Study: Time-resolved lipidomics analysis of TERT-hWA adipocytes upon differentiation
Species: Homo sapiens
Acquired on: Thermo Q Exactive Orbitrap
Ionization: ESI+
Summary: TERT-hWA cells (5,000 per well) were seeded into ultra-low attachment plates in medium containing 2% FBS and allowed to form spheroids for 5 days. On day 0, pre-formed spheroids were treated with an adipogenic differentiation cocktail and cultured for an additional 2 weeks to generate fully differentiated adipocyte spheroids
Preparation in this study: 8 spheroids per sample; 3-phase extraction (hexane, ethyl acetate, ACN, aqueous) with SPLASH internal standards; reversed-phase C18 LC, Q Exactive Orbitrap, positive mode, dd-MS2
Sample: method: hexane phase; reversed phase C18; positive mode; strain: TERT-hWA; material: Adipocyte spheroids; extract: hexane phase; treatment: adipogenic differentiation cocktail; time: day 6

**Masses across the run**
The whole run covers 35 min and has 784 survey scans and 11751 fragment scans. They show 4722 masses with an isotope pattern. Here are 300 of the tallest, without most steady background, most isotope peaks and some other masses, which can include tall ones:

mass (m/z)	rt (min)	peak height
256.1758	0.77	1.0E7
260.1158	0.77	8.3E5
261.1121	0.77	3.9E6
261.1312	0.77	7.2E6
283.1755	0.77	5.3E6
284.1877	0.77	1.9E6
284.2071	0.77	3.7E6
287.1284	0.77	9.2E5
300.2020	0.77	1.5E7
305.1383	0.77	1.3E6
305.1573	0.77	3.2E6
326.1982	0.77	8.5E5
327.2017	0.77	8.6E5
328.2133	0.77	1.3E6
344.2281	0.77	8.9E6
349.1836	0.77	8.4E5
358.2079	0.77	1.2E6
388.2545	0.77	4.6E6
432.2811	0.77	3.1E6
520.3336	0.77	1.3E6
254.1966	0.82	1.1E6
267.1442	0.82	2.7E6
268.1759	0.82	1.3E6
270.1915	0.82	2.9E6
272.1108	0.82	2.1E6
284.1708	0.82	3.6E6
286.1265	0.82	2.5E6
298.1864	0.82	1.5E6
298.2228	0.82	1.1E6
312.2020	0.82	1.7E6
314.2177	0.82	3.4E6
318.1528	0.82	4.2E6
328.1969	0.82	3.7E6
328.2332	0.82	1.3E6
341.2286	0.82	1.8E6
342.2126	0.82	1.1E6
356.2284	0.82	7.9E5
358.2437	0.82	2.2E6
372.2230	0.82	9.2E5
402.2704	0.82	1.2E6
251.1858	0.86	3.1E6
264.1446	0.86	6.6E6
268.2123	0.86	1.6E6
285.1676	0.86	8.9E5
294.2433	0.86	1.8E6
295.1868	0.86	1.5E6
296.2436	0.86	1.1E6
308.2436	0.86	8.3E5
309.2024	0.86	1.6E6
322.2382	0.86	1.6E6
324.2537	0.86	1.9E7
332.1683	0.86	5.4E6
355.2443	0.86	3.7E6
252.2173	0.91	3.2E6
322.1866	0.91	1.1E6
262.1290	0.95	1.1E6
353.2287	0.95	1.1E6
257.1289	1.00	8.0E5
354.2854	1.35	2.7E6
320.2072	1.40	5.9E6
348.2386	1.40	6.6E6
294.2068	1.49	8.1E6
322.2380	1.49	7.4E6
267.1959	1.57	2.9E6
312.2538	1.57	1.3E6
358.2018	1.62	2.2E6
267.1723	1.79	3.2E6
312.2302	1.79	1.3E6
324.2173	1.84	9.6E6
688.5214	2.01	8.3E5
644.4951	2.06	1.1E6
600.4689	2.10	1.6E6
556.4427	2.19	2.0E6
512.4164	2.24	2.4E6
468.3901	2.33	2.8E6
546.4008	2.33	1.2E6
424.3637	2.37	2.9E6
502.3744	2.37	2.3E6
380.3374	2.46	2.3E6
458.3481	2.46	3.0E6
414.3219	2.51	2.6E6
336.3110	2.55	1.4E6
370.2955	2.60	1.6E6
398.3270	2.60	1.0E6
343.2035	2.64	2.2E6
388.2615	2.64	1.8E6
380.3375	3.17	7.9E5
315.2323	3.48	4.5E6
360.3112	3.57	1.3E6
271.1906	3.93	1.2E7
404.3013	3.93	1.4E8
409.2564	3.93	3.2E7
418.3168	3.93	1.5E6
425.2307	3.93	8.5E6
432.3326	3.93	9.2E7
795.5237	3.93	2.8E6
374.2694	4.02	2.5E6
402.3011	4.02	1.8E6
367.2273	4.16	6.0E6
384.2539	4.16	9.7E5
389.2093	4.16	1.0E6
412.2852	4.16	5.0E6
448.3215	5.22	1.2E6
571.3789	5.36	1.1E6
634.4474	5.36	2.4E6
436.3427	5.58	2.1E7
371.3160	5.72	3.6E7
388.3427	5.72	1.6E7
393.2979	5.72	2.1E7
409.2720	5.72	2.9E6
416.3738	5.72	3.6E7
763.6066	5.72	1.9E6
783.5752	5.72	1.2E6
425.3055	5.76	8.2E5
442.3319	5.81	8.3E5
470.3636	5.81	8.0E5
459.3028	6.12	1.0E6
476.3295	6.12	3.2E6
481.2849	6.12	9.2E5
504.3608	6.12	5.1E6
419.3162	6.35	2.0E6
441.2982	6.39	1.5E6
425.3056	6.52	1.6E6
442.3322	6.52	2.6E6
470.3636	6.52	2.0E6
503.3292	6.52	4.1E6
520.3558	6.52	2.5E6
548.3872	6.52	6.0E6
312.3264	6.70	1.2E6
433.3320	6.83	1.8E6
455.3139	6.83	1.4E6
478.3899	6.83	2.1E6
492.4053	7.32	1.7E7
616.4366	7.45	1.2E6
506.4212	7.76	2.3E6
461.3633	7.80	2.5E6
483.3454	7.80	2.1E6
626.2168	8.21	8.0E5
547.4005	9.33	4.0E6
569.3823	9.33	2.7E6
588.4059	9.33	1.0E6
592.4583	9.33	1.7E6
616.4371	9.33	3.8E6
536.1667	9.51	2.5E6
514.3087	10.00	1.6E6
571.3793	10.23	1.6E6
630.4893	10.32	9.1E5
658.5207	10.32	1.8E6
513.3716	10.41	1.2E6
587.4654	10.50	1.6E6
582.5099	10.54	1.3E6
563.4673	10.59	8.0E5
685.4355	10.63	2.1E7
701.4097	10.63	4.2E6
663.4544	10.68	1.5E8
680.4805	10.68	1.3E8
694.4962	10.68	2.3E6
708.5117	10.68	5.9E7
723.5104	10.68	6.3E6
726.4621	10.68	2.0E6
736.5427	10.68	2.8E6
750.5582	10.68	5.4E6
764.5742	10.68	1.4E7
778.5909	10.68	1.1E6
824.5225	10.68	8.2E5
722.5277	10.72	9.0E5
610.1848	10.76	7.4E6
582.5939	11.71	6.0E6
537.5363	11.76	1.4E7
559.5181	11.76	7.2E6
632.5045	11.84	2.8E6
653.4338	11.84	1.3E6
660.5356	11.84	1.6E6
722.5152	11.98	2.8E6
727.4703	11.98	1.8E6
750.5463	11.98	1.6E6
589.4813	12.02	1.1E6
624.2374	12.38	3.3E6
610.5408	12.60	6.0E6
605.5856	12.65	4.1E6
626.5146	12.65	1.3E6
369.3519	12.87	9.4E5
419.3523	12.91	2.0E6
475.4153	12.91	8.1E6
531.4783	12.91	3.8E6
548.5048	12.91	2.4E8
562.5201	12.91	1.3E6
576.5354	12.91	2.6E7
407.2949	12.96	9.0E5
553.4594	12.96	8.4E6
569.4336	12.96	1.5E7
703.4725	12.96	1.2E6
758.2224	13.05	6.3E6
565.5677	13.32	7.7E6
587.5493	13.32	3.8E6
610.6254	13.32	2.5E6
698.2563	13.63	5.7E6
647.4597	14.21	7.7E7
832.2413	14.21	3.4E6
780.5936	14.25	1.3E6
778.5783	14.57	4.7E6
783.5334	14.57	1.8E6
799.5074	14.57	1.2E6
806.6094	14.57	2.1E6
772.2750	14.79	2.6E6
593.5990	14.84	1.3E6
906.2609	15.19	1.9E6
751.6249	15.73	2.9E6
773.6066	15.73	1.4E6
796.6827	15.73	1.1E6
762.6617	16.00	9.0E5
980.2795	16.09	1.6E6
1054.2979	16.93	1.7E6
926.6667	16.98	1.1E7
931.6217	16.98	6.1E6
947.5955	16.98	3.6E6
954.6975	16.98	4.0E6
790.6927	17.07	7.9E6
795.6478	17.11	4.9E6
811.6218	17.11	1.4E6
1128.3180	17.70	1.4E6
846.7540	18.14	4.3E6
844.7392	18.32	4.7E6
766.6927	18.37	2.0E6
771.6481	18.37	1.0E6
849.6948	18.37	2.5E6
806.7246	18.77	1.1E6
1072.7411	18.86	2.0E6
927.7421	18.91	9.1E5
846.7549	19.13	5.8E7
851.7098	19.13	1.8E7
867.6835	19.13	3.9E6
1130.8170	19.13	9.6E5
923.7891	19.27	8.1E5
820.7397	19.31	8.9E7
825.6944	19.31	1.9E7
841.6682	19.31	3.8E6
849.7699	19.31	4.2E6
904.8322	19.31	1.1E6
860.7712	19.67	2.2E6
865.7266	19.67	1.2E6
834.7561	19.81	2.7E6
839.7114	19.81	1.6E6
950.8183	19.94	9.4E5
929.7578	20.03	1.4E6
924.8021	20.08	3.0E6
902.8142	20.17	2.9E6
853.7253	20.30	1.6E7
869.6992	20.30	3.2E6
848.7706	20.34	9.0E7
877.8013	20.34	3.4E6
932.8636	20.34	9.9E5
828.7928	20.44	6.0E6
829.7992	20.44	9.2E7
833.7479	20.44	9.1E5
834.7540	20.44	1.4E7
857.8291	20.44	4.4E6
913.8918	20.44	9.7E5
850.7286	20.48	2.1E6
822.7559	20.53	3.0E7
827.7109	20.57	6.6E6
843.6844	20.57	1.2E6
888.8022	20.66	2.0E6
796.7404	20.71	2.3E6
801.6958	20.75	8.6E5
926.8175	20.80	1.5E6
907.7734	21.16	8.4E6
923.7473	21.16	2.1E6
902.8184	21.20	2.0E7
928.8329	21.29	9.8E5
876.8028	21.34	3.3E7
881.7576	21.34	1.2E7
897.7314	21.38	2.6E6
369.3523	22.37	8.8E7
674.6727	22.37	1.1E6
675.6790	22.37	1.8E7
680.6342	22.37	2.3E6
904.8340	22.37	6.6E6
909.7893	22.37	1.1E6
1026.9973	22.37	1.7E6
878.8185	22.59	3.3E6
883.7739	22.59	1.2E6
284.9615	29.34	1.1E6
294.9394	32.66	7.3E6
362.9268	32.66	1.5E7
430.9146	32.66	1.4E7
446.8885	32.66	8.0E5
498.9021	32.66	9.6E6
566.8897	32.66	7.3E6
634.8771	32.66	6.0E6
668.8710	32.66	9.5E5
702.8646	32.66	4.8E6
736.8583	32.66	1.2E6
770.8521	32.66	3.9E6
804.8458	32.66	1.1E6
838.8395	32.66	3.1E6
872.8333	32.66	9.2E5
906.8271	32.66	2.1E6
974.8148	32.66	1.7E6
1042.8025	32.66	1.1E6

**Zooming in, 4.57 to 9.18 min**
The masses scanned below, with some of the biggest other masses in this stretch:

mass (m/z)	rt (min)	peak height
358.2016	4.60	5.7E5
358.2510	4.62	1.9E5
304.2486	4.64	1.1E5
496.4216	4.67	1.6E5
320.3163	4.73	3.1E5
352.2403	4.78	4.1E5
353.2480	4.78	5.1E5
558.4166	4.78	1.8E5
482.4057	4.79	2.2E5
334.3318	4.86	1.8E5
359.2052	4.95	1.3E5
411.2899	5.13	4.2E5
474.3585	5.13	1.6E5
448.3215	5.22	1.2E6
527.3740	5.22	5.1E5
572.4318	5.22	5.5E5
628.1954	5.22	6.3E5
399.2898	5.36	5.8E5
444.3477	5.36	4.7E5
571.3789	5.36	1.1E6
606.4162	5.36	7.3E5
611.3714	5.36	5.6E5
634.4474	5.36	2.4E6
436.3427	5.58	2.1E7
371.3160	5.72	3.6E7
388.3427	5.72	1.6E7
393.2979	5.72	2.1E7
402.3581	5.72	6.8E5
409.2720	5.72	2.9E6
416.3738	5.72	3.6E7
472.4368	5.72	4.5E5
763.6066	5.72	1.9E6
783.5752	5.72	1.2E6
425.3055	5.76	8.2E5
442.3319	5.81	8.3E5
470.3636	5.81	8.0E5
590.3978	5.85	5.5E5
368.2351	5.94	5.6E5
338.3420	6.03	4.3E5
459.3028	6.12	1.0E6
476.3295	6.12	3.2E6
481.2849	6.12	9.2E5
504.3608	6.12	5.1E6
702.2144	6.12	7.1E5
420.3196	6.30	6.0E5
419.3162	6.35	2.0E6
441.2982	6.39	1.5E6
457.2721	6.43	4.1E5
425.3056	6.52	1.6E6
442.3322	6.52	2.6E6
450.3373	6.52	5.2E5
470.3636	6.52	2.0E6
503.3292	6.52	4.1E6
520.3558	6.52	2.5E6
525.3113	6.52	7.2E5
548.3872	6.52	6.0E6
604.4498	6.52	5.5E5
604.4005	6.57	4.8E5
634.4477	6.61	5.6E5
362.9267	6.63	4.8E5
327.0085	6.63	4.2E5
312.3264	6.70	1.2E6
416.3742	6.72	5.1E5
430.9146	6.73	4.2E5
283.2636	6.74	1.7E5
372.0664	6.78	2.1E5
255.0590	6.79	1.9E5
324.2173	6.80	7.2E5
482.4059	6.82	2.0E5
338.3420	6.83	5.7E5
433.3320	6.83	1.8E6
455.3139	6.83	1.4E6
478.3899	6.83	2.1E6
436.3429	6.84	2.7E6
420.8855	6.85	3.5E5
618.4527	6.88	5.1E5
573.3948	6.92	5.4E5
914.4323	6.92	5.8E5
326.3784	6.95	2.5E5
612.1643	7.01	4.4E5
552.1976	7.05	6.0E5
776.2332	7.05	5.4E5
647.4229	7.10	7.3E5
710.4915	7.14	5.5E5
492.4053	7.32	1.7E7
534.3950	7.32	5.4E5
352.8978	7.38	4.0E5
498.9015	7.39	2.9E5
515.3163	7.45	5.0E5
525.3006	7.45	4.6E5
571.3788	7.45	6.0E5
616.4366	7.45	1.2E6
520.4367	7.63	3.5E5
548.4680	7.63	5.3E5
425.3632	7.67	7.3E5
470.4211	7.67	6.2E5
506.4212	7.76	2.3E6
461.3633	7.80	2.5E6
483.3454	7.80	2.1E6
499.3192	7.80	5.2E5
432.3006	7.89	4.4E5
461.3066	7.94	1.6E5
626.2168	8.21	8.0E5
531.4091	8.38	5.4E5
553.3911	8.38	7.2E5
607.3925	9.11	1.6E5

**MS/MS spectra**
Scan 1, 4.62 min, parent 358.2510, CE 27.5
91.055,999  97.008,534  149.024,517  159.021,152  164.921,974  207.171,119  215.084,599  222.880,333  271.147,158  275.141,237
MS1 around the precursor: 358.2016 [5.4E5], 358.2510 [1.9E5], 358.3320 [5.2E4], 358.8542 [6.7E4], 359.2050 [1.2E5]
Small ions: 149.024 C8H5O3+, 91.055 C7H7+. Possible markers: 149.024 (phthalate), 91.055 (benzyl or tropylium). The spectrum may be mixed.

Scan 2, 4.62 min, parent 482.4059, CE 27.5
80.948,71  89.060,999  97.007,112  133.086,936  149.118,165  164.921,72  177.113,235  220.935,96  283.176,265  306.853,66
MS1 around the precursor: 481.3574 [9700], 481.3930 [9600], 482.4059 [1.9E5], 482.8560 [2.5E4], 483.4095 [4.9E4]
Ion C25H56NO7+, likely [M+NH4]+ of C25H52O7; structure open. Confidence 0.88. Likely class: Organooxygen compounds.
Candidates for C25H52O7 [M+NH4]+, with the chance of each:
  CCCCCCCCCCCCCOCCOCCOCCOCCOCCOCCO (0.27)
  CCCCCCCCCCCC(C)OCCOCCOCCOCCOCCOCCO (in silico) (0.08)
  not listed (0.65)
Fragment ions:
  149.118 = C7H17O3+
  283.176 = C12H27O7+

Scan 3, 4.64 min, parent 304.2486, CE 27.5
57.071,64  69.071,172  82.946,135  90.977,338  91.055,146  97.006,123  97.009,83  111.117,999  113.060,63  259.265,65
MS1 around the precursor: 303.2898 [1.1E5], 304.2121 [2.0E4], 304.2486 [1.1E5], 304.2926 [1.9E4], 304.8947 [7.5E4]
[M+NH4]+ of C16H30O4; best candidate, uncertain: 2,2,4-Trimethyl-1,3-pentadienol diisobutyrate, CC(C)C(=O)OCC(C)(C)C(OC(=O)C(C)C)C(C)C. Confidence 0.60. Likely class: Carboxylic acids and derivatives.
Candidates for C16H30O4 [M+NH4]+, with the chance of each:
  2,2,4-Trimethyl-1,3-pentadienol diisobutyrate, CC(C)C(=O)OCC(C)(C)C(OC(=O)C(C)C)C(C)C (0.60)
  not listed (0.40)
Fragment ions:
  57.071 = C4H9+
  69.071 = C5H9+
  91.055 = C7H7+
  111.117 = C8H15+
  113.060 = C6H9O2+

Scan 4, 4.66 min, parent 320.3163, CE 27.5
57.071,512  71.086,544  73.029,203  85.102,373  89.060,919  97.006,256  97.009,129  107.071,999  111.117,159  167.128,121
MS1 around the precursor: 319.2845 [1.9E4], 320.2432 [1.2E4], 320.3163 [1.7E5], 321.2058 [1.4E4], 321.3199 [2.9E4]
[M+NH4]+ of C18H38O3; a weak lead is 2-(2-tetradecoxyethoxy)ethanol, CCCCCCCCCCCCCCOCCOCCO or something close to it. Confidence 0.55.
Fragment ions:
  57.071 = C4H9+
  71.086 = C5H11+
  73.029 = C3H5O2+
  85.102 = C6H13+
  107.071 = C4H11O3+
  111.117 = C8H15+

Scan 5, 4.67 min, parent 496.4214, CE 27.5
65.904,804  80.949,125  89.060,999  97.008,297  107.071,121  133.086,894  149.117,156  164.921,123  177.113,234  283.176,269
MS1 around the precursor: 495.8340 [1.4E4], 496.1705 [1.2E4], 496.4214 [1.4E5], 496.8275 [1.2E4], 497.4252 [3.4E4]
Ion C26H58NO7+, likely [M+NH4]+ of C26H54O7; structure open. Confidence 0.89.
Fragment ions:
  107.071 = C4H11O3+
  149.117 = C7H17O3+
  283.176 = C12H27O7+

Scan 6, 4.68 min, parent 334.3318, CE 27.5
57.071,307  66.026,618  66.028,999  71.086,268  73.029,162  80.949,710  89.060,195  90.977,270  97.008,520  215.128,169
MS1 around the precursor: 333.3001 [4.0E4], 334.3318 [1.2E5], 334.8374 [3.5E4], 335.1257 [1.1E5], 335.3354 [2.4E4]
Small ions: 89.060 C4H9O2+. Possible markers: 89.060 (polyethylene glycol unit).

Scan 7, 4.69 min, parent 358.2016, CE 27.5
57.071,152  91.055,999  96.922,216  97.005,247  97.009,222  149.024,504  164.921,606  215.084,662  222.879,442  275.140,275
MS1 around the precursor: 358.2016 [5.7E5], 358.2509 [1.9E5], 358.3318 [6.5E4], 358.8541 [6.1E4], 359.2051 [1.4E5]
Ion formula probably C21H28NO4+. This spectrum alone may not be enough to confirm it. Much of the strong signal is not assigned to this ion.

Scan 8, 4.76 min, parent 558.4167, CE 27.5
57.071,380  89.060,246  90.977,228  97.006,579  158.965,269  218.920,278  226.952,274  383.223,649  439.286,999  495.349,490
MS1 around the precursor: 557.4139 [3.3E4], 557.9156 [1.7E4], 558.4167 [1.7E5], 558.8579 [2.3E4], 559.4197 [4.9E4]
Small ions: 89.060 C4H9O2+. Possible markers: 89.060 (polyethylene glycol unit).

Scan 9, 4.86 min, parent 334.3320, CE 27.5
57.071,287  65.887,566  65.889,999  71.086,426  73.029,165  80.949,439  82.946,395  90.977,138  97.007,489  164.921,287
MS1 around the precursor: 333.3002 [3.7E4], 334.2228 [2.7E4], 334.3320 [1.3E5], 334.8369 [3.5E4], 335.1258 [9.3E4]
The ion is C19H44NO3+. Another ion of the same compound would help confirm this. Much of the strong signal is not assigned to this ion.

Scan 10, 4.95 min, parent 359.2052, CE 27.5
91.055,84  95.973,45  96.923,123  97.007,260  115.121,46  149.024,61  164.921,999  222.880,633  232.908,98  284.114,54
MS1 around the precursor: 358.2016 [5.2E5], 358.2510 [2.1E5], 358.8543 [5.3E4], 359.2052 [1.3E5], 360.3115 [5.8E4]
Small ions: 149.024 C8H5O3+, 91.055 C7H7+. The spectrum may be mixed.

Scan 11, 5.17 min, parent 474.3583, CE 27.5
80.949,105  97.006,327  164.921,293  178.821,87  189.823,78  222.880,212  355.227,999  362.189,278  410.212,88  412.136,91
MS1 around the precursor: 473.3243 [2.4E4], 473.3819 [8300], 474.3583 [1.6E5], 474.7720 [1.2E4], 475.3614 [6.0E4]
Ion formula probably C29H48NO4+. Much of the strong signal is not assigned to this ion.

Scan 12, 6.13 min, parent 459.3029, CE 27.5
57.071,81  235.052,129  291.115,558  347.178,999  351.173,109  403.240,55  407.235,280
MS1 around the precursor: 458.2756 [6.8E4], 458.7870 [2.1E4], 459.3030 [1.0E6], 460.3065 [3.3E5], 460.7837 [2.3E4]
[M+H]+ of C28H43O3P; best candidate, uncertain: bis(2,4-ditert-butylphenyl) hydrogen phosphite, CC(C)(C)c1ccc(OP(O)Oc2ccc(C(C)(C)C)cc2C(C)(C)C)c(C(C)(C)C)c1. Confidence 0.60.
Candidates for C28H43O3P [M+H]+, with the chance of each:
  bis(2,4-ditert-butylphenyl) hydrogen phosphite, CC(C)(C)c1ccc(OP(O)Oc2ccc(C(C)(C)C)cc2C(C)(C)C)c(C(C)(C)C)c1 (0.60)
  not listed (0.40)
Fragment ions:
  57.071 = C4H9+
  235.052 = C12H12O3P+
  291.115 = C16H20O3P+
  347.178 = C20H28O3P+
  403.240 = C24H36O3P+ (loss of C4H8)

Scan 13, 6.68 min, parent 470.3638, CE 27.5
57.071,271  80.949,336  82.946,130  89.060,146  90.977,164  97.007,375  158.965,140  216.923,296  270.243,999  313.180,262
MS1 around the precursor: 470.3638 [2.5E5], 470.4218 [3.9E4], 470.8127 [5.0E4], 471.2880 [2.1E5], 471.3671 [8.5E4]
Small ions: 89.060 C4H9O2+.

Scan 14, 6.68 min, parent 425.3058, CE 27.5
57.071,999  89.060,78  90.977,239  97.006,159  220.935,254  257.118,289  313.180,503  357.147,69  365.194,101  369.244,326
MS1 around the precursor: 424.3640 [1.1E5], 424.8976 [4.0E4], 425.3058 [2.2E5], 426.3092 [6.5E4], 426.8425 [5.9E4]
Ion C28H41O3+, likely [M+H]+ of C28H40O3; structure open. Confidence 0.85.
Fragment ions:
  57.071 = C4H9+
  257.118 = C16H17O3+
  313.180 = C20H25O3+
  369.244 = C24H33O3+ (loss of C4H8)

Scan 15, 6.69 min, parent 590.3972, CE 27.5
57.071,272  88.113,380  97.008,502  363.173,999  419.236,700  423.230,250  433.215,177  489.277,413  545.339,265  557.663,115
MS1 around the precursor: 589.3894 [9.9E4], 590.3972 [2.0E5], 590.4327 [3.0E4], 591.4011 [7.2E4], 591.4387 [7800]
Mass differences fit C2H7N to 545.339. Small ions: 88.113 C5H14N+.

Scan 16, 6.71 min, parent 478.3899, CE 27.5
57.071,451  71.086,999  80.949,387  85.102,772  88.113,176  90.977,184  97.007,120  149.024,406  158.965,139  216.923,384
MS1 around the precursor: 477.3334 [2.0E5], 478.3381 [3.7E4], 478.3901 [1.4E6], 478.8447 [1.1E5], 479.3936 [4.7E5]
Ion formula probably C29H52NO4+. Confidence 0.72.
Candidates for C29H48O4 [M+NH4]+, with the chance of each:
  1-O-decyl 2-O-undecyl benzene-1,2-dicarboxylate, CCCCCCCCCCCOC(=O)c1ccccc1C(=O)OCCCCCCCCCC (0.12)
  2-O-octadecyl 1-O-propyl benzene-1,2-dicarboxylate, CCCCCCCCCCCCCCCCCCOC(=O)c1ccccc1C(=O)OCCC (0.03)
  not listed (0.85)
Fragment ions:
  57.071 = C4H9+
  71.086 = C5H11+
  85.102 = C6H13+
  149.024 = C8H5O3+

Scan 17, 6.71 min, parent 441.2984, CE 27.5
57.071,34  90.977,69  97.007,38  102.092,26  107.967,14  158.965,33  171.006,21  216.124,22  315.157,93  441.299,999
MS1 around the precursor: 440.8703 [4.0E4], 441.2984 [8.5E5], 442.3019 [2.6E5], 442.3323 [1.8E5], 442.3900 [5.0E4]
[M+Na]+ of C26H42O4; probably Diisononyl phthalate, CC(C)CCCCCCOC(=O)c1ccccc1C(=O)OCCCCCCC(C)C or a near isomer.

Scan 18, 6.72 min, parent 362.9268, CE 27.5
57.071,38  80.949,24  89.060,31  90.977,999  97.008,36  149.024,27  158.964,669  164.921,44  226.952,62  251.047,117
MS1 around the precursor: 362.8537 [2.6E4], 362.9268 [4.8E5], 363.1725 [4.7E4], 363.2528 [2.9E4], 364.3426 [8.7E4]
Reads as salt cluster ion. Confidence 0.94.

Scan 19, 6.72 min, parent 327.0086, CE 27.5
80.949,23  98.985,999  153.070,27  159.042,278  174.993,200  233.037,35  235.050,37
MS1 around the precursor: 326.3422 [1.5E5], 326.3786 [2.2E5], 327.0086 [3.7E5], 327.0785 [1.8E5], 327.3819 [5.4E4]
Ion formula probably C9H19Cl3O4P+.

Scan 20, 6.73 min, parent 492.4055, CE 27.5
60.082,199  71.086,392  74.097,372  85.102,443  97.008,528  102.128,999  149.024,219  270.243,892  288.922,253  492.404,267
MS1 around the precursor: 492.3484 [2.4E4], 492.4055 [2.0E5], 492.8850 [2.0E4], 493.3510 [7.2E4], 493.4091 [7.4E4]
Ion formula probably C30H54NO4+. Confidence 0.51.
Fragment ions:
  71.086 = C5H11+
  85.102 = C6H13+
  149.024 = C8H5O3+
  270.243 = C16H32NO2+
  492.404 = C30H54NO4+ (precursor)

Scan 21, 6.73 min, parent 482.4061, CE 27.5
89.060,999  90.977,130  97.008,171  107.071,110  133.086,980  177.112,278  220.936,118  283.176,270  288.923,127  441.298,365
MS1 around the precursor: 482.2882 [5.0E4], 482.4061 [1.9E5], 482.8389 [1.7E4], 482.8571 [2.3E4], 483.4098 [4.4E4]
Ion C25H56NO7+, likely [M+NH4]+ of C25H52O7; structure open. Confidence 0.86.
Candidates for C25H52O7 [M+NH4]+, with the chance of each:
  CCCCCCCCCCCCCOCCOCCOCCOCCOCCOCCO (0.27)
  CCCCCCCCCCCC(C)OCCOCCOCCOCCOCCOCCO (in silico) (0.08)
  not listed (0.65)
Fragment ions:
  107.071 = C4H11O3+
  283.176 = C12H27O7+

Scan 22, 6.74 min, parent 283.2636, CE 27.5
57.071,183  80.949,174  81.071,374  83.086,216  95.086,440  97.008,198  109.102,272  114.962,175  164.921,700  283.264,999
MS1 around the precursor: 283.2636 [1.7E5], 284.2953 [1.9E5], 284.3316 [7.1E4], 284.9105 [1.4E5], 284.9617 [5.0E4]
Ion C18H35O2+, likely [M+H]+ of C18H34O2; structure open. Confidence 0.91.
Fragment ions:
  57.071 = C4H9+
  81.071 = C6H9+
  83.086 = C6H11+
  95.086 = C7H11+
  109.102 = C8H13+
  283.264 = C18H35O2+ (precursor)

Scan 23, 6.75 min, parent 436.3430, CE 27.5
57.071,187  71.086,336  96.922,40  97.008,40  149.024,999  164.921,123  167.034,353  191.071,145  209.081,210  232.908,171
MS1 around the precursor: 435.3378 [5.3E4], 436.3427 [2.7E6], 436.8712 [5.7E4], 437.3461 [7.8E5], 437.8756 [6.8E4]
[M+NH4]+ of C26H42O4; a weak lead is Diisononyl phthalate, CC(C)CCCCCCOC(=O)c1ccccc1C(=O)OCCCCCCC(C)C or something close to it. Confidence 0.68. Likely class: Benzene and substituted derivatives.
Candidates for C26H42O4 [M+NH4]+, with the chance of each:
  Diisononyl phthalate, CC(C)CCCCCCOC(=O)c1ccccc1C(=O)OCCCCCCC(C)C (0.27)
  3-O-pentadecyl 1-O-propyl benzene-1,3-dicarboxylate, CCCCCCCCCCCCCCCOC(=O)c1cccc(C(=O)OCCC)c1 (0.03)
  Dinonyl phthalate, CCCCCCCCCOC(=O)c1ccccc1C(=O)OCCCCCCCCC (0.03)
  Octyl decyl phthalate, CCCCCCCCCCOC(=O)c1ccccc1C(=O)OCCCCCCCC (0.03)
  not listed (0.64)
Fragment ions:
  57.071 = C4H9+
  71.086 = C5H11+
  149.024 = C8H5O3+
  167.034 = C8H7O4+
  191.071 = C11H11O3+
  209.081 = C11H13O4+

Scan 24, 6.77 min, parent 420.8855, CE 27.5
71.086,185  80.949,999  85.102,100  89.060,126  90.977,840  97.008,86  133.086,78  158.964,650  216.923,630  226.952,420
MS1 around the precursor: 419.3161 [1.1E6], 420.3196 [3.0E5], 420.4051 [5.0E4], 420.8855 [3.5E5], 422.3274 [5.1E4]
Reads as inorganic or metal-containing ion. Confidence 0.80.

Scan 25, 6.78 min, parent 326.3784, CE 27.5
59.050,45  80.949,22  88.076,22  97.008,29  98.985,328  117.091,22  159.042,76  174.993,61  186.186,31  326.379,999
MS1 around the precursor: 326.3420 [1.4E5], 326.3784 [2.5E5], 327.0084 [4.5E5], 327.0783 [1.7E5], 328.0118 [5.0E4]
Ion formula probably C22H48N+. This spectrum alone may not be enough to confirm it.

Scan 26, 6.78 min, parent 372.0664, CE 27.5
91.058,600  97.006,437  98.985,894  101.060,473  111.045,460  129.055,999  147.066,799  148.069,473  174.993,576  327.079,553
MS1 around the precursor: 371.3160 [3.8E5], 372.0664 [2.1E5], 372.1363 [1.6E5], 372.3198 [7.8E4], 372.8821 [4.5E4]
Small ions: 147.066 C6H11O4+, 129.055 C6H9O3+, 111.045 C6H7O2+, 101.060 C5H9O2+. The spectrum may be mixed.

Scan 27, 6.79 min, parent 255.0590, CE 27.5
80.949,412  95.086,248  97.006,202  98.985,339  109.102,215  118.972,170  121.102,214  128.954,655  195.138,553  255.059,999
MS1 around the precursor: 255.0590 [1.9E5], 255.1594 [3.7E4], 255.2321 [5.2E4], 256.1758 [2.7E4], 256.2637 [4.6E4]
Unassigned.

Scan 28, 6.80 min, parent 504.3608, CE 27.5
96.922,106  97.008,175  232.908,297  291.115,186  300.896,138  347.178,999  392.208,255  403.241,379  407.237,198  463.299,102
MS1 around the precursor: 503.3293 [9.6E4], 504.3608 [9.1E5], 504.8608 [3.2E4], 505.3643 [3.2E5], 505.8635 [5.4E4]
Tentative formulas, best first: C30H51NO3P+, score 0.14.

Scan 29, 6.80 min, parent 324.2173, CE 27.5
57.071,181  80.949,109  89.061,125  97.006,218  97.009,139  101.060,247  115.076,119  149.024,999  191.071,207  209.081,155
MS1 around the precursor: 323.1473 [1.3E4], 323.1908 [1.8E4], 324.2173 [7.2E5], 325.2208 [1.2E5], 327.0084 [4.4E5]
Ion C18H30NO4+, likely [M+NH4]+ of C18H26O4; structure open. Confidence 0.70. Likely class: Benzene and substituted derivatives.
Candidates for C18H26O4 [M+NH4]+, with the chance of each:
  2-O-heptyl 1-O-propyl benzene-1,2-dicarboxylate, CCCCCCCOC(=O)c1ccccc1C(=O)OCCC (0.16)
  CCCOC(=O)c1ccccc1C(=O)OC(C(C)C)C(C)C (0.06)
  4-O-heptyl 1-O-propyl benzene-1,4-dicarboxylate, CCCCCCCOC(=O)c1ccc(C(=O)OCCC)cc1 (0.05)
  3-O-heptyl 1-O-propyl benzene-1,3-dicarboxylate, CCCCCCCOC(=O)c1cccc(C(=O)OCCC)c1 (0.03)
  not listed (0.70)
Fragment ions:
  57.071 = C4H9+
  101.060 = C5H9O2+
  115.076 = C6H11O2+
  149.024 = C8H5O3+
  209.081 = C11H13O4+

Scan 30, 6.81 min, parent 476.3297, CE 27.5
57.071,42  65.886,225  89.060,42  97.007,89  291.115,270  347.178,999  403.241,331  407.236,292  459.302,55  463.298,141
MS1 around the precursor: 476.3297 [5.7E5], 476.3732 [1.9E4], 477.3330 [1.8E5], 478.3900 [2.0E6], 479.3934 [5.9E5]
This mass peaks at the same time as that of scan 12, and the two masses fit one molecule, C28H43O3P, as [M+H]+ there and [M+NH4]+ here. [M+NH4]+ of C28H43O3P; best candidate, uncertain: bis(2,4-ditert-butylphenyl) hydrogen phosphite, CC(C)(C)c1ccc(OP(O)Oc2ccc(C(C)(C)C)cc2C(C)(C)C)c(C(C)(C)C)c1. Confidence 0.55. Likely class: Benzene and substituted derivatives.
Candidates for C28H43O3P [M+NH4]+, with the chance of each:
  bis(2,4-ditert-butylphenyl) hydrogen phosphite, CC(C)(C)c1ccc(OP(O)Oc2ccc(C(C)(C)C)cc2C(C)(C)C)c(C(C)(C)C)c1 (0.55)
  not listed (0.45)
Fragment ions:
  57.071 = C4H9+
  291.115 = C16H20O3P+
  347.178 = C20H28O3P+
  403.241 = C24H36O3P+ (loss of C4H11N)

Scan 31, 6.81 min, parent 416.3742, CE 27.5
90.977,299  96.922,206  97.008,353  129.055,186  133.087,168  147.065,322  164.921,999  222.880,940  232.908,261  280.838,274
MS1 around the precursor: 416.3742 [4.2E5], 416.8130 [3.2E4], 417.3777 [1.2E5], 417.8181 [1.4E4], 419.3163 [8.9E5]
Ion formula probably C24H50NO4+. This scan alone may not settle the call. Much of the strong signal is not assigned to this ion.

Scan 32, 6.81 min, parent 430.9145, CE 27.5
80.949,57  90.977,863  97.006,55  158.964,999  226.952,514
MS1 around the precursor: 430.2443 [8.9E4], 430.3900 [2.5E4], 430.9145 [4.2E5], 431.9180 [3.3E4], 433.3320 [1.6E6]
Reads as salt cluster ion. Confidence 0.84.

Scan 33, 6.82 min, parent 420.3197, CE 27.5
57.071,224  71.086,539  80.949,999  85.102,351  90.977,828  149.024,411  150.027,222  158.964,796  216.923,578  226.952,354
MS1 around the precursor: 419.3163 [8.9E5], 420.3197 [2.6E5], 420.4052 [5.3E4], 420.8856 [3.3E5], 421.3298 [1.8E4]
The ion is C26H43O4+. What was isolated is the M+1 isotope of that ion.

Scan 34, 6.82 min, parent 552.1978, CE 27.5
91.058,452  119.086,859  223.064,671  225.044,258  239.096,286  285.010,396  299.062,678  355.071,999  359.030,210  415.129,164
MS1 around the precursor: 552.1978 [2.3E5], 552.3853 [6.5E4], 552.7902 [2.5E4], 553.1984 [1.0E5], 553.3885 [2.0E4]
Reads as siloxane background ion. Confidence 0.95.

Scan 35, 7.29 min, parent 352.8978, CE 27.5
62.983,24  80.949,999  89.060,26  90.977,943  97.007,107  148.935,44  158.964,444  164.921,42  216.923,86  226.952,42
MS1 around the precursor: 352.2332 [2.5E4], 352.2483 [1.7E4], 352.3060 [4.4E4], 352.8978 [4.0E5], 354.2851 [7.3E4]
Reads as inorganic or metal-containing ion. Confidence 0.80.

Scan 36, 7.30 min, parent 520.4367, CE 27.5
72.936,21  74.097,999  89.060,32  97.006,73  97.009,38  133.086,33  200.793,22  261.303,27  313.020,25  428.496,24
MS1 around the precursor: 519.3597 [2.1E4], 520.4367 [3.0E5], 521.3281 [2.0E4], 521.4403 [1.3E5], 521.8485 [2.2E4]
Small ions: 74.097 C4H12N+. Tentative formulas, best first: C32H58NO4+, score 0.82.

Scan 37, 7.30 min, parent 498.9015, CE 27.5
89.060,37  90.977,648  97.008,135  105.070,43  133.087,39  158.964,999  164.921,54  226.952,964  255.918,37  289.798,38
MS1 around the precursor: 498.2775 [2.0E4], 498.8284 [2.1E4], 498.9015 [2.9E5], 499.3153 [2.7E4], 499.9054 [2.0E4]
Reads as salt cluster ion. Confidence 0.96.

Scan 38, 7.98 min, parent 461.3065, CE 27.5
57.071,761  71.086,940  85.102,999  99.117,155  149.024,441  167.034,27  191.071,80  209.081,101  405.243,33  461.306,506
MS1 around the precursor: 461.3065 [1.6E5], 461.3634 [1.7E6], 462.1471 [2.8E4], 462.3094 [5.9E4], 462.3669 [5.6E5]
Small ions: 149.024 C8H5O3+, 99.117 C7H15+, 85.102 C6H13+, 71.086 C5H11+. Possible markers: 149.024 (phthalate). The spectrum may be mixed.

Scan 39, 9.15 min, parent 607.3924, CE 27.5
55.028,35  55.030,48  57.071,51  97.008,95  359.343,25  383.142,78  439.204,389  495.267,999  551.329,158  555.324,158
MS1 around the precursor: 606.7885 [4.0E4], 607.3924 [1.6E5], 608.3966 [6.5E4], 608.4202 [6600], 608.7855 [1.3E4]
Ion C38H56O4P+, likely [M+H]+ of C38H55O4P; structure open. Confidence 0.87. Likely class: Organic phosphoric acids and derivatives.
Candidates for C38H55O4P [M+H]+, with the chance of each:
  CC(C)(C)c1ccc(OP(=O)(Oc2ccc(C(C)(C)C)cc2C(C)(C)C)Oc2ccc(C(C)(C)C)cc2C(C)(C)C)cc1 (in silico) (0.16)
  (2-tert-butylphenyl) bis(2,4-ditert-butylphenyl) phosphate, CC(C)(C)c1ccc(OP(=O)(Oc2ccccc2C(C)(C)C)Oc2ccc(C(C)(C)C)cc2C(C)(C)C)c(C(C)(C)C)c1 (0.04)
  not listed (0.80)
Fragment ions:
  57.071 = C4H9+
  383.142 = C22H24O4P+
  439.204 = C26H32O4P+
  495.267 = C30H40O4P+

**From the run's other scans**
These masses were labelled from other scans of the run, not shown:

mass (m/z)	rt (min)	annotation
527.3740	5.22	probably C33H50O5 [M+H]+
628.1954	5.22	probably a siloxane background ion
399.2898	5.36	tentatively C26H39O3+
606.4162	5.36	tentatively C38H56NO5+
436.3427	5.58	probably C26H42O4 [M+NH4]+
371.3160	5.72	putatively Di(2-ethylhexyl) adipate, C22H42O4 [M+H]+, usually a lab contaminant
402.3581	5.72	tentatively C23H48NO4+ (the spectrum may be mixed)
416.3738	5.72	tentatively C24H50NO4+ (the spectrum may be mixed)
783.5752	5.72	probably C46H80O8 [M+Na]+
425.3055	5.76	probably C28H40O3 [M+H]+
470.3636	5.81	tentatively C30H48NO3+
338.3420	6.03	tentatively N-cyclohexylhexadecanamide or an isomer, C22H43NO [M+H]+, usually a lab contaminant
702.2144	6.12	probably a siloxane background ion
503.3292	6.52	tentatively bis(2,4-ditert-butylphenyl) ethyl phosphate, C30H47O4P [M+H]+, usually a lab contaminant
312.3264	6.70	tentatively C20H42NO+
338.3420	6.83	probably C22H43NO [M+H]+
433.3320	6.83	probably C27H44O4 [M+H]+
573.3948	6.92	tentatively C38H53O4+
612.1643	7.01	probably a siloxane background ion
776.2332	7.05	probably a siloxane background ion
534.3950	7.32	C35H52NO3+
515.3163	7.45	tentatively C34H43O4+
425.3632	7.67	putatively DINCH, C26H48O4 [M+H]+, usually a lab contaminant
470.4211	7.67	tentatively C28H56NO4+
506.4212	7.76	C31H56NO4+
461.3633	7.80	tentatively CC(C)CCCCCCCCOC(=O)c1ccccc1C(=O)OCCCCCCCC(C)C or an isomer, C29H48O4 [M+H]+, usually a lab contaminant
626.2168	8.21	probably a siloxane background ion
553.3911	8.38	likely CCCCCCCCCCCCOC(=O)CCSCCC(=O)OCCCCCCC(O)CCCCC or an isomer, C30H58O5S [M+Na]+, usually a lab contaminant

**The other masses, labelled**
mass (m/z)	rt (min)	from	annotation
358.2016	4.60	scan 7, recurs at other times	tentatively C21H28NO4+ (the spectrum may be mixed) (perhaps background, or a peak's tail)
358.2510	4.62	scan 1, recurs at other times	no label (perhaps background, or a peak's tail)
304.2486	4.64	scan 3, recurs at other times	tentatively 2,2,4-Trimethyl-1,3-pentadienol diisobutyrate, C16H30O4 [M+NH4]+, usually a lab contaminant (perhaps background, or a peak's tail)
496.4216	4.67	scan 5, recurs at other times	probably C26H54O7 [M+NH4]+ (perhaps background, or a peak's tail)
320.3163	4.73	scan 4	tentatively 2-(2-tetradecoxyethoxy)ethanol or an isomer, C18H38O3 [M+NH4]+, usually a lab contaminant
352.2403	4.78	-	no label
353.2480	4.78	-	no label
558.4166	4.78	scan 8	no label
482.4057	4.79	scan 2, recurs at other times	probably C25H52O7 [M+NH4]+ (perhaps background, or a peak's tail)
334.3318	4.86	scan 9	probably C19H44NO3+ (the spectrum may be mixed)
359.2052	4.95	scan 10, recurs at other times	no label (perhaps background, or a peak's tail)
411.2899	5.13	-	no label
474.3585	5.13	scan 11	tentatively C29H48NO4+ (the spectrum may be mixed)
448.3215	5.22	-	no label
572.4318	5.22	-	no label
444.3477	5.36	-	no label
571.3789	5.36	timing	probably [M+H-H2O]+ of the molecule that gives 606.4162 (tentatively C38H52O5)
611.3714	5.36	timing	probably [M+Na]+ of the molecule that gives 606.4162 (tentatively C38H52O5)
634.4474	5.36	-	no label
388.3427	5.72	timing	probably [M+NH4]+ of the molecule that gives 371.3160 (putatively Di(2-ethylhexyl) adipate), usually a lab contaminant
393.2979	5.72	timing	probably [M+Na]+ of the molecule that gives 371.3160 (putatively Di(2-ethylhexyl) adipate), usually a lab contaminant
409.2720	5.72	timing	probably [M+K]+ of the molecule that gives 371.3160 (putatively Di(2-ethylhexyl) adipate), usually a lab contaminant
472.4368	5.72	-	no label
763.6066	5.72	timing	probably [2M+Na]+ of the molecule that gives 371.3160 (putatively Di(2-ethylhexyl) adipate), usually a lab contaminant
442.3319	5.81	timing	probably [M+NH4]+ of the molecule that gives 425.3055 (C28H40O3)
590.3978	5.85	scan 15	no label
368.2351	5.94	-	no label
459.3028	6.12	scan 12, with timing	probably [M+H]+ of the molecule that gives 476.3295 (C28H43O3P), usually a lab contaminant
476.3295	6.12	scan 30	tentatively bis(2,4-ditert-butylphenyl) hydrogen phosphite, C28H43O3P [M+NH4]+, usually a lab contaminant
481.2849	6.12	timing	probably [M+Na]+ of the molecule that gives 476.3295 (C28H43O3P), usually a lab contaminant
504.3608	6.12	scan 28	no label
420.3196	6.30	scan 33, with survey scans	probably an isotope peak of 419.3162
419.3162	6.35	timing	probably [M+H]+ of the molecule that gives 441.2982 (likely Diisononyl phthalate or an isomer), usually a lab contaminant
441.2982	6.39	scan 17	likely Diisononyl phthalate or an isomer, C26H42O4 [M+Na]+, usually a lab contaminant
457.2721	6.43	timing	probably [M+K]+ of the molecule that gives 441.2982 (likely Diisononyl phthalate or an isomer), usually a lab contaminant
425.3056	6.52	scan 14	probably C28H40O3 [M+H]+
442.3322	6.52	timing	probably [M+NH4]+ of the molecule that gives 425.3056 (C28H40O3)
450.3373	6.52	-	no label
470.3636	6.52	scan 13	no label
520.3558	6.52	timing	probably [M+NH4]+ of the molecule that gives 503.3292 (tentatively bis(2,4-ditert-butylphenyl) ethyl phosphate), usually a lab contaminant
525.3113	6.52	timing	probably [M+Na]+ of the molecule that gives 503.3292 (tentatively bis(2,4-ditert-butylphenyl) ethyl phosphate), usually a lab contaminant
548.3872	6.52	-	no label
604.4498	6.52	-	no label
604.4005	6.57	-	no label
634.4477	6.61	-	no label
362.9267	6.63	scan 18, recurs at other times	probably a salt cluster ion (perhaps background, or a peak's tail)
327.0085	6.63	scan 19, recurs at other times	tentatively C9H19Cl3O4P+ (perhaps background, or a peak's tail)
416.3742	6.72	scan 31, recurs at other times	tentatively C24H50NO4+ (the spectrum may be mixed) (perhaps background, or a peak's tail)
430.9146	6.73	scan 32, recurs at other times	probably a salt cluster ion (perhaps background, or a peak's tail)
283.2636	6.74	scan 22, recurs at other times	probably C18H34O2 [M+H]+ (perhaps background, or a peak's tail)
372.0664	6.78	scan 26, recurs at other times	no label (perhaps background, or a peak's tail)
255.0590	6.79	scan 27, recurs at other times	no label (perhaps background, or a peak's tail)
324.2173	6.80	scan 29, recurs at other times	probably C18H26O4 [M+NH4]+ (perhaps background, or a peak's tail)
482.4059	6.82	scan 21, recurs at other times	probably C25H52O7 [M+NH4]+ (perhaps background, or a peak's tail)
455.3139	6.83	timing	probably [M+Na]+ of the molecule that gives 433.3320 (C27H44O4)
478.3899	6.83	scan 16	tentatively C29H52NO4+
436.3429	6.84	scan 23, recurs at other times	tentatively Diisononyl phthalate or an isomer, C26H42O4 [M+NH4]+, usually a lab contaminant (perhaps background, or a peak's tail)
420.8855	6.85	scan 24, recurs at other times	probably an inorganic or metal-containing ion (perhaps background, or a peak's tail)
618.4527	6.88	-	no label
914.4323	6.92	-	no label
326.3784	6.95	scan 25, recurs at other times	tentatively C22H48N+ (perhaps background, or a peak's tail)
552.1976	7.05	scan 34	probably a siloxane background ion
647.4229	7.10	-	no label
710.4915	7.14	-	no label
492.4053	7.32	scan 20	tentatively C30H54NO4+
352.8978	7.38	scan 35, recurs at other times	probably an inorganic or metal-containing ion (perhaps background, or a peak's tail)
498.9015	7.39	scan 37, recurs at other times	probably a salt cluster ion (perhaps background, or a peak's tail)
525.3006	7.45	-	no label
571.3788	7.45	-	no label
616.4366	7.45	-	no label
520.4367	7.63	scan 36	no label
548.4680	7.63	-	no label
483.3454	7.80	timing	probably [M+Na]+ of the molecule that gives 461.3633 (C29H48O4), usually a lab contaminant
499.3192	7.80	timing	probably [M+K]+ of the molecule that gives 461.3633 (C29H48O4), usually a lab contaminant
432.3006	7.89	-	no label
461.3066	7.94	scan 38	no label
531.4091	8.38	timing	probably [M+H]+ of the molecule that gives 553.3911 (likely CCCCCCCCCCCCOC(=O)CCSCCC(=O)OCCCCCCC(O)CCCCC or an isomer), usually a lab contaminant
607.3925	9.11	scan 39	probably C38H55O4P [M+H]+

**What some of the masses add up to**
- At 5.36 min, 3 masses probably come from one molecule, C38H52O5: 606.4162 [M+NH4]+, 611.3714 [M+Na]+ and 571.3789 [M+H-H2O]+.
- At 5.72 min, 5 masses probably come from one molecule, putatively Di(2-ethylhexyl) adipate (C22H42O4), usually a lab contaminant: 371.3160 [M+H]+, 393.2979 [M+Na]+, 388.3427 [M+NH4]+, 409.2720 [M+K]+ and 763.6066 [2M+Na]+.
- At 5.76 min, 2 masses probably come from one molecule, C28H40O3: 425.3055 [M+H]+ and 442.3319 [M+NH4]+.
- At 6.12 min, 3 masses probably come from one molecule, tentatively bis(2,4-ditert-butylphenyl) hydrogen phosphite (C28H43O3P), usually a lab contaminant: 476.3295 [M+NH4]+, 459.3028 [M+H]+ and 481.2849 [M+Na]+.
- At 6.39 min, 3 masses probably come from one molecule, likely Diisononyl phthalate or an isomer (C26H42O4), usually a lab contaminant: 441.2982 [M+Na]+, 419.3162 [M+H]+ and 457.2721 [M+K]+.
- At 6.52 min, 3 masses probably come from one molecule, tentatively bis(2,4-ditert-butylphenyl) ethyl phosphate (C30H47O4P), usually a lab contaminant: 503.3292 [M+H]+, 525.3113 [M+Na]+ and 520.3558 [M+NH4]+.
- At 6.52 min, 2 masses probably come from one molecule, C28H40O3: 425.3056 [M+H]+ and 442.3322 [M+NH4]+.
- At 6.83 min, 2 masses probably come from one molecule, C27H44O4: 433.3320 [M+H]+ and 455.3139 [M+Na]+.
- At 7.80 min, 3 masses probably come from one molecule, tentatively CC(C)CCCCCCCCOC(=O)c1ccccc1C(=O)OCCCCCCCC(C)C or an isomer (C29H48O4), usually a lab contaminant: 461.3633 [M+H]+, 483.3454 [M+Na]+ and 499.3192 [M+K]+.
- At 8.38 min, 2 masses probably come from one molecule, likely CCCCCCCCCCCCOC(=O)CCSCCC(=O)OCCCCCCC(O)CCCCC or an isomer (C30H58O5S), usually a lab contaminant: 553.3911 [M+Na]+ and 531.4091 [M+H]+.